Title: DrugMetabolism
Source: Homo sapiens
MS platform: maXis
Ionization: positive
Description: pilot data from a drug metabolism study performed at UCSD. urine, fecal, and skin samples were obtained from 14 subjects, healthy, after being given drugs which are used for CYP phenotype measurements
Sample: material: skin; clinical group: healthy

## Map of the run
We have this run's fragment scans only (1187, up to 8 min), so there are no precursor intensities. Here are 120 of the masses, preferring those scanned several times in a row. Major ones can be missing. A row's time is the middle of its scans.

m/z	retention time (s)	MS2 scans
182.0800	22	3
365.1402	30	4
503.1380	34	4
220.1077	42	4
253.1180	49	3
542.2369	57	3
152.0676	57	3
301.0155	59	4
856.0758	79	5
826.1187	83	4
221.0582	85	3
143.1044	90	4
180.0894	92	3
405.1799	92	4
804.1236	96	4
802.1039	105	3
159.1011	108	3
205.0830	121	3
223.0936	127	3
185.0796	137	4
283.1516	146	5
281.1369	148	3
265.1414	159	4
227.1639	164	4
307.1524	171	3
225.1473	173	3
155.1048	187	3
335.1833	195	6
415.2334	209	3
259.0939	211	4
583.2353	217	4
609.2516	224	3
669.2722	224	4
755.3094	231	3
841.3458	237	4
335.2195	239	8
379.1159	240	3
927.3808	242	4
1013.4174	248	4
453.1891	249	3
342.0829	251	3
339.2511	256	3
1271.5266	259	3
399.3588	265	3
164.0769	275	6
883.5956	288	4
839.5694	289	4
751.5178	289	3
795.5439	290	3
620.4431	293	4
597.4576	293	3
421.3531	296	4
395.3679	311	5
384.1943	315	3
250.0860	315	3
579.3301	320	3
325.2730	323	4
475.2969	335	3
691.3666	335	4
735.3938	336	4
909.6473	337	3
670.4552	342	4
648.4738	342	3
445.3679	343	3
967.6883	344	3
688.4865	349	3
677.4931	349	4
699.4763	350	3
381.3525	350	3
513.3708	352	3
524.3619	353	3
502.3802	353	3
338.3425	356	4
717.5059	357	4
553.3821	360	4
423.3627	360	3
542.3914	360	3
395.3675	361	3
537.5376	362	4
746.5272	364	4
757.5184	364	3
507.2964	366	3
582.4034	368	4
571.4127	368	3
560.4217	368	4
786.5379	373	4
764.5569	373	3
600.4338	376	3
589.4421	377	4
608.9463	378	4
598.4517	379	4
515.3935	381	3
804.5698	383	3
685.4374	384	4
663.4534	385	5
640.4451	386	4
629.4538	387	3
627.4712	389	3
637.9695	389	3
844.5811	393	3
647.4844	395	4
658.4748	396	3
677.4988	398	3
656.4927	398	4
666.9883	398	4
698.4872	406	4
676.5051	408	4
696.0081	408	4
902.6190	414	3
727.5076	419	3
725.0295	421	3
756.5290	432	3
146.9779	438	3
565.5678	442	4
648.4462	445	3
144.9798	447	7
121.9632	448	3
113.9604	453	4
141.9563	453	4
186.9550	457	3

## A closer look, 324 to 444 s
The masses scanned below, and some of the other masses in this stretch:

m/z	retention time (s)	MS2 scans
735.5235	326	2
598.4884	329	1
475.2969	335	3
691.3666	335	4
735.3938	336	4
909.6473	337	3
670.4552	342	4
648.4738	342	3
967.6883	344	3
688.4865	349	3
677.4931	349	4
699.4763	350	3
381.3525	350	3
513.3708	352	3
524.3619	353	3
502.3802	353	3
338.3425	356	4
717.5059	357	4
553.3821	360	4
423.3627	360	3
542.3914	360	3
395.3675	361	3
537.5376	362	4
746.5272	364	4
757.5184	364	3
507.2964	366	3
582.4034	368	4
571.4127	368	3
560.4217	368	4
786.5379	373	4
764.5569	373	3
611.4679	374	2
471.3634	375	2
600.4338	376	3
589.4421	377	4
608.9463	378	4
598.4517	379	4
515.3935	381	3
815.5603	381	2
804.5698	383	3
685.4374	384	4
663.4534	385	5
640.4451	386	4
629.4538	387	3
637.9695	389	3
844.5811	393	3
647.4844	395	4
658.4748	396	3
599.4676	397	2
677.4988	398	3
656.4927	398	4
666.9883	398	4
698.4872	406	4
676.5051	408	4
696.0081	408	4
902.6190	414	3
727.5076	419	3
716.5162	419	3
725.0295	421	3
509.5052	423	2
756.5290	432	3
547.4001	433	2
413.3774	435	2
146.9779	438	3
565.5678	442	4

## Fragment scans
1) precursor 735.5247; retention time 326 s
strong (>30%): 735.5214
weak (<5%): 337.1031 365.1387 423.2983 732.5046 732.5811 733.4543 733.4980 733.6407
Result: Ion formula probably C37H76NaO12+. Another ion of the same compound would help confirm this.

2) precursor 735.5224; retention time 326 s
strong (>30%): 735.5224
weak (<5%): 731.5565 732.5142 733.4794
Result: Ion formula probably C37H76NaO12+. Another ion of the same compound would help confirm this.

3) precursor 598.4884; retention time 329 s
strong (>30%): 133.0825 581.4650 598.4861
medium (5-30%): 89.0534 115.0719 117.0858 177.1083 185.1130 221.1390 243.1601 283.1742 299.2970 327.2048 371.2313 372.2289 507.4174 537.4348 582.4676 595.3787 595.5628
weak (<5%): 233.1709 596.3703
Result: Ion formula probably C31H68NO9+. A better scan would help confirm this.

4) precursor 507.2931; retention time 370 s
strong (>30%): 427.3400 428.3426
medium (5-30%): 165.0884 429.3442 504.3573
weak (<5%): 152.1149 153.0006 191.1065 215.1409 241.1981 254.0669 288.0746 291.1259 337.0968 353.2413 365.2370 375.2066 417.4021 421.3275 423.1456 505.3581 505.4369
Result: [M+Na]+ of C23H48O8S; a weak lead is CCCCCCCCCCCCCCCOCCOCCOCCOCCOS(=O)(=O)O or something close to it. Estimated probability 0.62.
Annotated peaks:
427.3400 C23H48NaO5+ (loss of SO3)

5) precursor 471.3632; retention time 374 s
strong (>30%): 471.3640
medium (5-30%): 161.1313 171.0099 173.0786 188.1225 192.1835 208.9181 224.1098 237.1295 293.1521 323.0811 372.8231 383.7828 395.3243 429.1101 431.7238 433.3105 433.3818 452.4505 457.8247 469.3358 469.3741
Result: Ion formula probably C27H51O6+. A better scan would help confirm this.

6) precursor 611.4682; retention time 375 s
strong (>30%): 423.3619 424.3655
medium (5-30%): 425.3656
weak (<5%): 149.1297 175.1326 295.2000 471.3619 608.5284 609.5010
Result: C39H63O5+; most likely C39H62O5 as [M+H]+. No structure assigned. A better scan would help confirm this. Estimated probability 0.81.
Annotated peaks:
423.3619 C30H47O+ (loss of C9H16O4)

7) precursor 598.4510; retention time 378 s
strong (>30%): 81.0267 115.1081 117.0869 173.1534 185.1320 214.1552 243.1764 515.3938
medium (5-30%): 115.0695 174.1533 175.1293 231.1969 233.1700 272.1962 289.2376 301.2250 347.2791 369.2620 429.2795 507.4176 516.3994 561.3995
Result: C30H64NO10+; most likely C30H60O10 as [M+NH4]+. No structure assigned. A better scan would help confirm this. Estimated probability 0.70.
Annotated peaks:
173.1534 C10H21O2+
185.1320 C14H17+
289.2376 C16H33O4+
347.2791 C19H39O5+
515.3938 C29H55O7+

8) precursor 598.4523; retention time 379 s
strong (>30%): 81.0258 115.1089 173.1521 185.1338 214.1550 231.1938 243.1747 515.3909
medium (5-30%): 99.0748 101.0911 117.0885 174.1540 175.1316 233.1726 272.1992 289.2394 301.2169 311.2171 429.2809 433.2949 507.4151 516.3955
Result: C30H64NO10+; most likely C30H60O10 as [M+NH4]+. No structure assigned. A better scan would help confirm this. Estimated probability 0.71.
Annotated peaks:
173.1521 C10H21O2+
175.1316 C9H19O3+
231.1938 C13H27O3+
233.1726 C12H25O4+
243.1747 C17H23O+
272.1992 C18H26NO+
301.2169 C20H29O2+
311.2171 C18H31O4+
515.3909 C29H55O7+

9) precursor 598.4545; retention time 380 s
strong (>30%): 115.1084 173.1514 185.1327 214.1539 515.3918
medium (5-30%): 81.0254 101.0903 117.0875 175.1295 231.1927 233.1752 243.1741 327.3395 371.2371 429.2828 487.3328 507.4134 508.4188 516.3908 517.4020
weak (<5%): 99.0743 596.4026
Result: Ion formula probably C30H64NO10+. A better scan would help confirm this. Estimated probability 0.73.
Annotated peaks:
173.1514 C10H21O2+
185.1327 C14H17+
231.1927 C13H27O3+
233.1752 C12H25O4+
243.1741 C17H23O+
515.3918 C29H55O7+
516.3908 C28H54NO7+
517.4020 C29H57O7+

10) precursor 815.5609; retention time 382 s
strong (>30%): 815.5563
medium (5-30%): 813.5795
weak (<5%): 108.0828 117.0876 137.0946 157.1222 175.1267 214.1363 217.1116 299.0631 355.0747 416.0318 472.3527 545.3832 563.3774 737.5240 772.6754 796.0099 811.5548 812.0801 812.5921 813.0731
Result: Ion formula probably C46H81NaO8P+. Another ion of the same compound would help confirm this.

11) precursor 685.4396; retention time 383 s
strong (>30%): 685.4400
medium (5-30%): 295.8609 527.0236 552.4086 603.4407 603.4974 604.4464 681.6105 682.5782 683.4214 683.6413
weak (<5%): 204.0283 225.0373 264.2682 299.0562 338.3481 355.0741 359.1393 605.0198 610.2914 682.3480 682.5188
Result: Composition C42H63NaO4P+; not identified further. Another ion of the same compound would help confirm this.

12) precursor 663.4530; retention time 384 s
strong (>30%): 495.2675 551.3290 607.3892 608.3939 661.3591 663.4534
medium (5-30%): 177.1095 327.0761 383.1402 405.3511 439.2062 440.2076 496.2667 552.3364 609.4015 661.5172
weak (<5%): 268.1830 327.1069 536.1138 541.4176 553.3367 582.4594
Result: [M+H]+ of C42H63O4P; best candidate, uncertain: Tris(2,4-di-tert-butylphenyl)phosphate, CC(C)(C)c1ccc(OP(=O)(Oc2ccc(C(C)(C)C)cc2C(C)(C)C)Oc2ccc(C(C)(C)C)cc2C(C)(C)C)c(C(C)(C)C)c1. Estimated probability 0.55.
Annotated peaks:
383.1402 C22H24O4P+
495.2675 C30H40O4P+ (loss of C12H24)
551.3290 C34H48O4P+ (loss of C8H16)
607.3892 C38H56O4P+ (loss of C4H8)
609.4015 C38H58O4P+ (loss of C4H6)
663.4534 C42H64O4P+ (precursor)
Structure candidates for C42H63O4P [M+H]+, most likely first:
Tris(2,4-di-tert-butylphenyl)phosphate, CC(C)(C)c1ccc(OP(=O)(Oc2ccc(C(C)(C)C)cc2C(C)(C)C)Oc2ccc(C(C)(C)C)cc2C(C)(C)C)c(C(C)(C)C)c1 (0.55)
tris(3,4-ditert-butylphenyl) phosphate, CC(C)(C)c1ccc(OP(=O)(Oc2ccc(C(C)(C)C)c(C(C)(C)C)c2)Oc2ccc(C(C)(C)C)c(C(C)(C)C)c2)cc1C(C)(C)C (0.06)
tris(3,5-ditert-butylphenyl) phosphate, CC(C)(C)c1cc(OP(=O)(Oc2cc(C(C)(C)C)cc(C(C)(C)C)c2)Oc2cc(C(C)(C)C)cc(C(C)(C)C)c2)cc(C(C)(C)C)c1 (0.04)
tris(2,5-ditert-butylphenyl) phosphate, CC(C)(C)c1ccc(C(C)(C)C)c(OP(=O)(Oc2cc(C(C)(C)C)ccc2C(C)(C)C)Oc2cc(C(C)(C)C)ccc2C(C)(C)C)c1 (0.04)
not listed (0.31)

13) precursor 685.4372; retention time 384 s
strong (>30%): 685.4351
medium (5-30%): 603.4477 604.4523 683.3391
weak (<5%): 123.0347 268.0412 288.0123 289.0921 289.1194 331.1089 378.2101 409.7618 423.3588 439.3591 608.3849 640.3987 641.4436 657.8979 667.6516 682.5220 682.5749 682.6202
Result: Elutes with scan 12, and the two masses fit one molecule, C42H63O4P, as [M+H]+ there and [M+Na]+ here. The ion is then C42H63NaO4P+.

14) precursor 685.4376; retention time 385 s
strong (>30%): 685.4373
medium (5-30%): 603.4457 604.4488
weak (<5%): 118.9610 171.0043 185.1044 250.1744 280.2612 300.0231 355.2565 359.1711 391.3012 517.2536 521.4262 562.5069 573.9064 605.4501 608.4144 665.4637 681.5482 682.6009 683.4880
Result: Elutes with scan 12, and together they fit one molecule, C42H63O4P, as [M+H]+ there and [M+Na]+ here. [M+Na]+ of C42H63O4P; best candidate, uncertain: Tris(2,4-di-tert-butylphenyl)phosphate, CC(C)(C)c1ccc(OP(=O)(Oc2ccc(C(C)(C)C)cc2C(C)(C)C)Oc2ccc(C(C)(C)C)cc2C(C)(C)C)c(C(C)(C)C)c1. Estimated probability 0.59. Class: Organic phosphoric acids and derivatives. Another ion of the same compound would help confirm this.
Annotated peaks:
359.1711 C19H29NaO3P+
603.4457 C42H60NaO+ (loss of H3O3P)
685.4373 C42H63NaO4P+ (precursor)

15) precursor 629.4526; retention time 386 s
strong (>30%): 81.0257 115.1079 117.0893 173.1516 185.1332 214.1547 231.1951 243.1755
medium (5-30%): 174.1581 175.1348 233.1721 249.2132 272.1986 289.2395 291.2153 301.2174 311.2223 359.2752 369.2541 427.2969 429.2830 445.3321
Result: Fragments with one fitting formula: 174.1581 C8H20N3O+. Candidate ion formulas, none certain: C37H61N2O6+, score 0.08.

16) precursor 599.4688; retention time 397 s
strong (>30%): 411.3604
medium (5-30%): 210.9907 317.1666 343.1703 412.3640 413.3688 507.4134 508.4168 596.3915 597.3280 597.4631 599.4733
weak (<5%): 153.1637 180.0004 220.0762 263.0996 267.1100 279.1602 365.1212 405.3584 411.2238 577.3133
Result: Ion formula probably C38H63O5+. A better scan would help confirm this. Estimated probability 0.72.
Annotated peaks:
153.1637 C11H21+
411.3604 C29H47O+ (loss of C9H16O4)
507.4134 C35H55O2+ (loss of C3H8O3)
Structure candidates for C38H62O5 [M+H]+, most likely first:
CCC(CCC(C)C1CCC2C3C(=O)C=C4CC(OC(=O)CCCCCCCC(=O)O)CCC4(C)C3CCC12C)C(C)C (in silico) (0.10)
not listed (0.90)

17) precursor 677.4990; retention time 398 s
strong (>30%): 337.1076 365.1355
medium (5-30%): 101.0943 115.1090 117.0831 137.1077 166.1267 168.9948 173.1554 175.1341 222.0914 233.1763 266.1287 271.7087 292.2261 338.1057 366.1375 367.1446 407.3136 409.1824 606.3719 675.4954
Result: Ion formula probably C37H70N2NaO7+. A better scan would help confirm this.

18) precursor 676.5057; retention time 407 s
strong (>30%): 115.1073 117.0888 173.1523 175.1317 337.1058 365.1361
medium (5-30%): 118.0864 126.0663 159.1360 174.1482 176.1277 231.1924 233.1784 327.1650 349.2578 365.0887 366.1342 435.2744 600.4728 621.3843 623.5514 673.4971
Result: Fragments with one fitting formula: 118.0864 C5H12NO2+.

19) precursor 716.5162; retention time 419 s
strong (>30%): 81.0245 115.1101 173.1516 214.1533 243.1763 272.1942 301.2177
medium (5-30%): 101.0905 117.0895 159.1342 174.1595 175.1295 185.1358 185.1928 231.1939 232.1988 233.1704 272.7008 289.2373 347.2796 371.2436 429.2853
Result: Ion formula probably C35H74NO13+. The call may need more than this one scan. Estimated probability 0.64.
Annotated peaks:
115.1101 C7H15O+
117.0895 C6H13O2+
173.1516 C10H21O2+
231.1939 C13H27O3+
289.2373 C16H33O4+
301.2177 C20H29O2+
347.2796 C19H39O5+
Structure candidates for C35H70O13 [M+NH4]+, most likely first:
CCCCCCCCCCCCCOCCOCCOCCOCCOCCOCCOCCOCCOCCOCCOCC(=O)O (0.26)
not listed (0.74)

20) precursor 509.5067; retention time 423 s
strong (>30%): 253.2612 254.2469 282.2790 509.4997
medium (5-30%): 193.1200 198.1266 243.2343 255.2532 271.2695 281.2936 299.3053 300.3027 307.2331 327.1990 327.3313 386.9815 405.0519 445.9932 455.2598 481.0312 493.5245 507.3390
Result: [M+H]+ of C32H64N2O2; a weak lead is N-[2-(tetradecanoylamino)ethyl]hexadecanamide, CCCCCCCCCCCCCCCC(=O)NCCNC(=O)CCCCCCCCCCCCC or something close to it. A better scan would help confirm this. Estimated probability 0.69.
Annotated peaks:
193.1200 C12H17O2+
253.2612 C16H33N2+
254.2469 C16H32NO+
281.2936 C18H37N2+
282.2790 C18H36NO+
299.3053 C18H39N2O+
509.4997 C32H65N2O2+ (precursor)

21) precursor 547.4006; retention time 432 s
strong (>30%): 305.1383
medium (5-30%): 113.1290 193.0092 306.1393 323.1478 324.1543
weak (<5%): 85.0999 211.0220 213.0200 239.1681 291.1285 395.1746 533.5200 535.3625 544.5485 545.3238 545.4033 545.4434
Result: C33H55O6+; most likely C33H54O6 as [M+H]+. No structure assigned. A better scan would help confirm this. Estimated probability 0.87.
Annotated peaks:
305.1383 C17H21O5+
323.1478 C17H23O6+
Structure candidates for C33H54O6 [M+H]+, most likely first:
Tris(2-ethylhexyl)trimellitate, CCCCC(CC)COC(=O)c1ccc(C(=O)OCC(CC)CCCC)c(C(=O)OCC(CC)CCCC)c1 (0.17)
tris(2-methylheptyl) benzene-1,2,4-tricarboxylate, CCCCCC(C)COC(=O)c1ccc(C(=O)OCC(C)CCCCC)c(C(=O)OCC(C)CCCCC)c1 (0.11)
trioctyl benzene-1,2,4-tricarboxylate, CCCCCCCCOC(=O)c1ccc(C(=O)OCCCCCCCC)c(C(=O)OCCCCCCCC)c1 (0.08)
CCCCCC(C)COC(=O)c1ccc(C(=O)OCCC(C)CCCC)c(C(=O)OCCCCC(C)CC)c1 (0.03)
not listed (0.61)

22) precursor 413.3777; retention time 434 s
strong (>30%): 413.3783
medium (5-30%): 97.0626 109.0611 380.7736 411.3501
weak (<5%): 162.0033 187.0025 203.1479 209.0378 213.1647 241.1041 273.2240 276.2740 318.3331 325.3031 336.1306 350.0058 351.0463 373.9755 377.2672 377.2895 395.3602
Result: Ion formula probably C29H49O+. A better scan would help confirm this.

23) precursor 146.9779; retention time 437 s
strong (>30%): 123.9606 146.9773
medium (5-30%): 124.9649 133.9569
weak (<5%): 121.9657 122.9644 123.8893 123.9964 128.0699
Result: Reads as inorganic or metal-containing ion. Estimated probability 0.80.

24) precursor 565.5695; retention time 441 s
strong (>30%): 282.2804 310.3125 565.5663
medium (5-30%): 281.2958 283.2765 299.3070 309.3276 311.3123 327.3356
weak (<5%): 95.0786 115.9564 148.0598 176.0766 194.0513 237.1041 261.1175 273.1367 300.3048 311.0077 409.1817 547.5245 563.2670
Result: Likely N-[2-(hexadecanoylamino)ethyl]octadecanamide, CCCCCCCCCCCCCCCCCC(=O)NCCNC(=O)CCCCCCCCCCCCCCC or a close isomer (C36H72N2O2, [M+H]+). A better scan would help confirm this. Estimated probability 0.74.
Annotated peaks:
281.2958 C18H37N2+
282.2804 C18H36NO+
299.3070 C18H39N2O+
309.3276 C20H41N2+
327.3356 C20H43N2O+
565.5663 C36H73N2O2+ (precursor)

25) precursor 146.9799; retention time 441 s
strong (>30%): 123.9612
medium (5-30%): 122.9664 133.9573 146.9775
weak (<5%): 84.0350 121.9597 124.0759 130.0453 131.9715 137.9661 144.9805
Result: Reads as inorganic or metal-containing ion. Estimated probability 0.80.

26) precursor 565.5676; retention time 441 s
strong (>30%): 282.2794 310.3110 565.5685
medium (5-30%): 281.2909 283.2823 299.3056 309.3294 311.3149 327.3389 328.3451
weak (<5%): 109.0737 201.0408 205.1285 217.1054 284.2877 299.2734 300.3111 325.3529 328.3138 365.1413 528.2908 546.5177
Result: Likely N-[2-(hexadecanoylamino)ethyl]octadecanamide, CCCCCCCCCCCCCCCCCC(=O)NCCNC(=O)CCCCCCCCCCCCCCC or a close isomer (C36H72N2O2, [M+H]+). Estimated probability 0.72.
Annotated peaks:
281.2909 C18H37N2+
282.2794 C18H36NO+
299.2734 C22H35+
299.3056 C18H39N2O+
310.3110 C20H40NO+
327.3389 C20H43N2O+
565.5685 C36H73N2O2+ (precursor)

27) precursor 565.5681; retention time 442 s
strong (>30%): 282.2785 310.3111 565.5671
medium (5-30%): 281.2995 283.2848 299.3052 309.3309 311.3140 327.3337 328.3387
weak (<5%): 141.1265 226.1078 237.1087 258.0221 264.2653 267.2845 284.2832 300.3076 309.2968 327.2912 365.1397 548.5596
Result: Likely N-[2-(hexadecanoylamino)ethyl]octadecanamide, CCCCCCCCCCCCCCCCCC(=O)NCCNC(=O)CCCCCCCCCCCCCCC or a close isomer (C36H72N2O2, [M+H]+). Estimated probability 0.72.
Annotated peaks:
282.2785 C18H36NO+
299.3052 C18H39N2O+
310.3111 C20H40NO+
327.3337 C20H43N2O+
565.5671 C36H73N2O2+ (precursor)

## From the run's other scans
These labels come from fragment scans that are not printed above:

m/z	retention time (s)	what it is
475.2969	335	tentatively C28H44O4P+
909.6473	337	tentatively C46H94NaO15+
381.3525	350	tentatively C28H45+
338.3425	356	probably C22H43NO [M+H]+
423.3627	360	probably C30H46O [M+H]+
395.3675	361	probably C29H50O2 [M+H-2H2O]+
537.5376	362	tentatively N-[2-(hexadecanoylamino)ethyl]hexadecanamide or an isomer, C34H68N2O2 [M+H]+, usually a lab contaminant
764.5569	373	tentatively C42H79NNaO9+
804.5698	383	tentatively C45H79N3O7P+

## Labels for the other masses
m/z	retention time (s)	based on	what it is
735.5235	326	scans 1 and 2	tentatively C37H76NaO12+
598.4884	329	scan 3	tentatively C31H68NO9+
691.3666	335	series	probably an ethoxylated polymer, one of a series with steps of C2H4O
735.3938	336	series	probably an ethoxylated polymer, one of a series with steps of C2H4O
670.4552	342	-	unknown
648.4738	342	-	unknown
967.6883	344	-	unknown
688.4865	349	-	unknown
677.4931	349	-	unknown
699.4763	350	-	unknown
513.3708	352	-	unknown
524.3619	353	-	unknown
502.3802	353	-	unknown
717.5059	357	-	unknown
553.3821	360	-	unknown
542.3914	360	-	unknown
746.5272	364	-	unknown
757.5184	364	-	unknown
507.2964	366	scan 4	tentatively CCCCCCCCCCCCCCCOCCOCCOCCOCCOS(=O)(=O)O or an isomer, C23H48O8S [M+Na]+, usually a lab contaminant
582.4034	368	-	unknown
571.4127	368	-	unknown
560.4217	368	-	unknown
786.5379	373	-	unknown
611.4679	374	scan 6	probably C39H62O5 [M+H]+
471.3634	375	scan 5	tentatively C27H51O6+
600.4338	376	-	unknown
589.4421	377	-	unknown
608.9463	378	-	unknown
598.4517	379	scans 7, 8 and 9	probably C30H60O10 [M+NH4]+
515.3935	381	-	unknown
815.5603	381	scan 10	tentatively C46H81NaO8P+
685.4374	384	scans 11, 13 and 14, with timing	probably [M+Na]+ of the molecule that gives 663.4534 (tentatively Tris(2,4-di-tert-butylphenyl)phosphate), usually a lab contaminant
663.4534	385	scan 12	tentatively Tris(2,4-di-tert-butylphenyl)phosphate, C42H63O4P [M+H]+, usually a lab contaminant
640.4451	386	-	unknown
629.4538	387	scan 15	unknown
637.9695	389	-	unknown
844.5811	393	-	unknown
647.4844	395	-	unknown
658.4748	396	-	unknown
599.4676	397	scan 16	tentatively C38H63O5+
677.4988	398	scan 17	tentatively C37H70N2NaO7+
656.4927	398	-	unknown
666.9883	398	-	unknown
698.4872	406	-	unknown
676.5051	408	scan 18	unknown
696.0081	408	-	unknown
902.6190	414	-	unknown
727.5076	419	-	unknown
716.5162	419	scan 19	tentatively C35H74NO13+
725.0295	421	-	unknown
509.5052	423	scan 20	tentatively N-[2-(tetradecanoylamino)ethyl]hexadecanamide or an isomer, C32H64N2O2 [M+H]+, usually a lab contaminant
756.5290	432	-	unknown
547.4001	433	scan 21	probably C33H54O6 [M+H]+
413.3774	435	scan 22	tentatively C29H49O+
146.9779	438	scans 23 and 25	probably an inorganic or metal-containing ion
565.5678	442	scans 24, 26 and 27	likely N-[2-(hexadecanoylamino)ethyl]octadecanamide or an isomer, C36H72N2O2 [M+H]+, usually a lab contaminant

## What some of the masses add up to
- At 385 s, 2 masses probably come from one molecule, tentatively Tris(2,4-di-tert-butylphenyl)phosphate (C42H63O4P), usually a lab contaminant: 663.4534 [M+H]+ and 685.4374 [M+Na]+.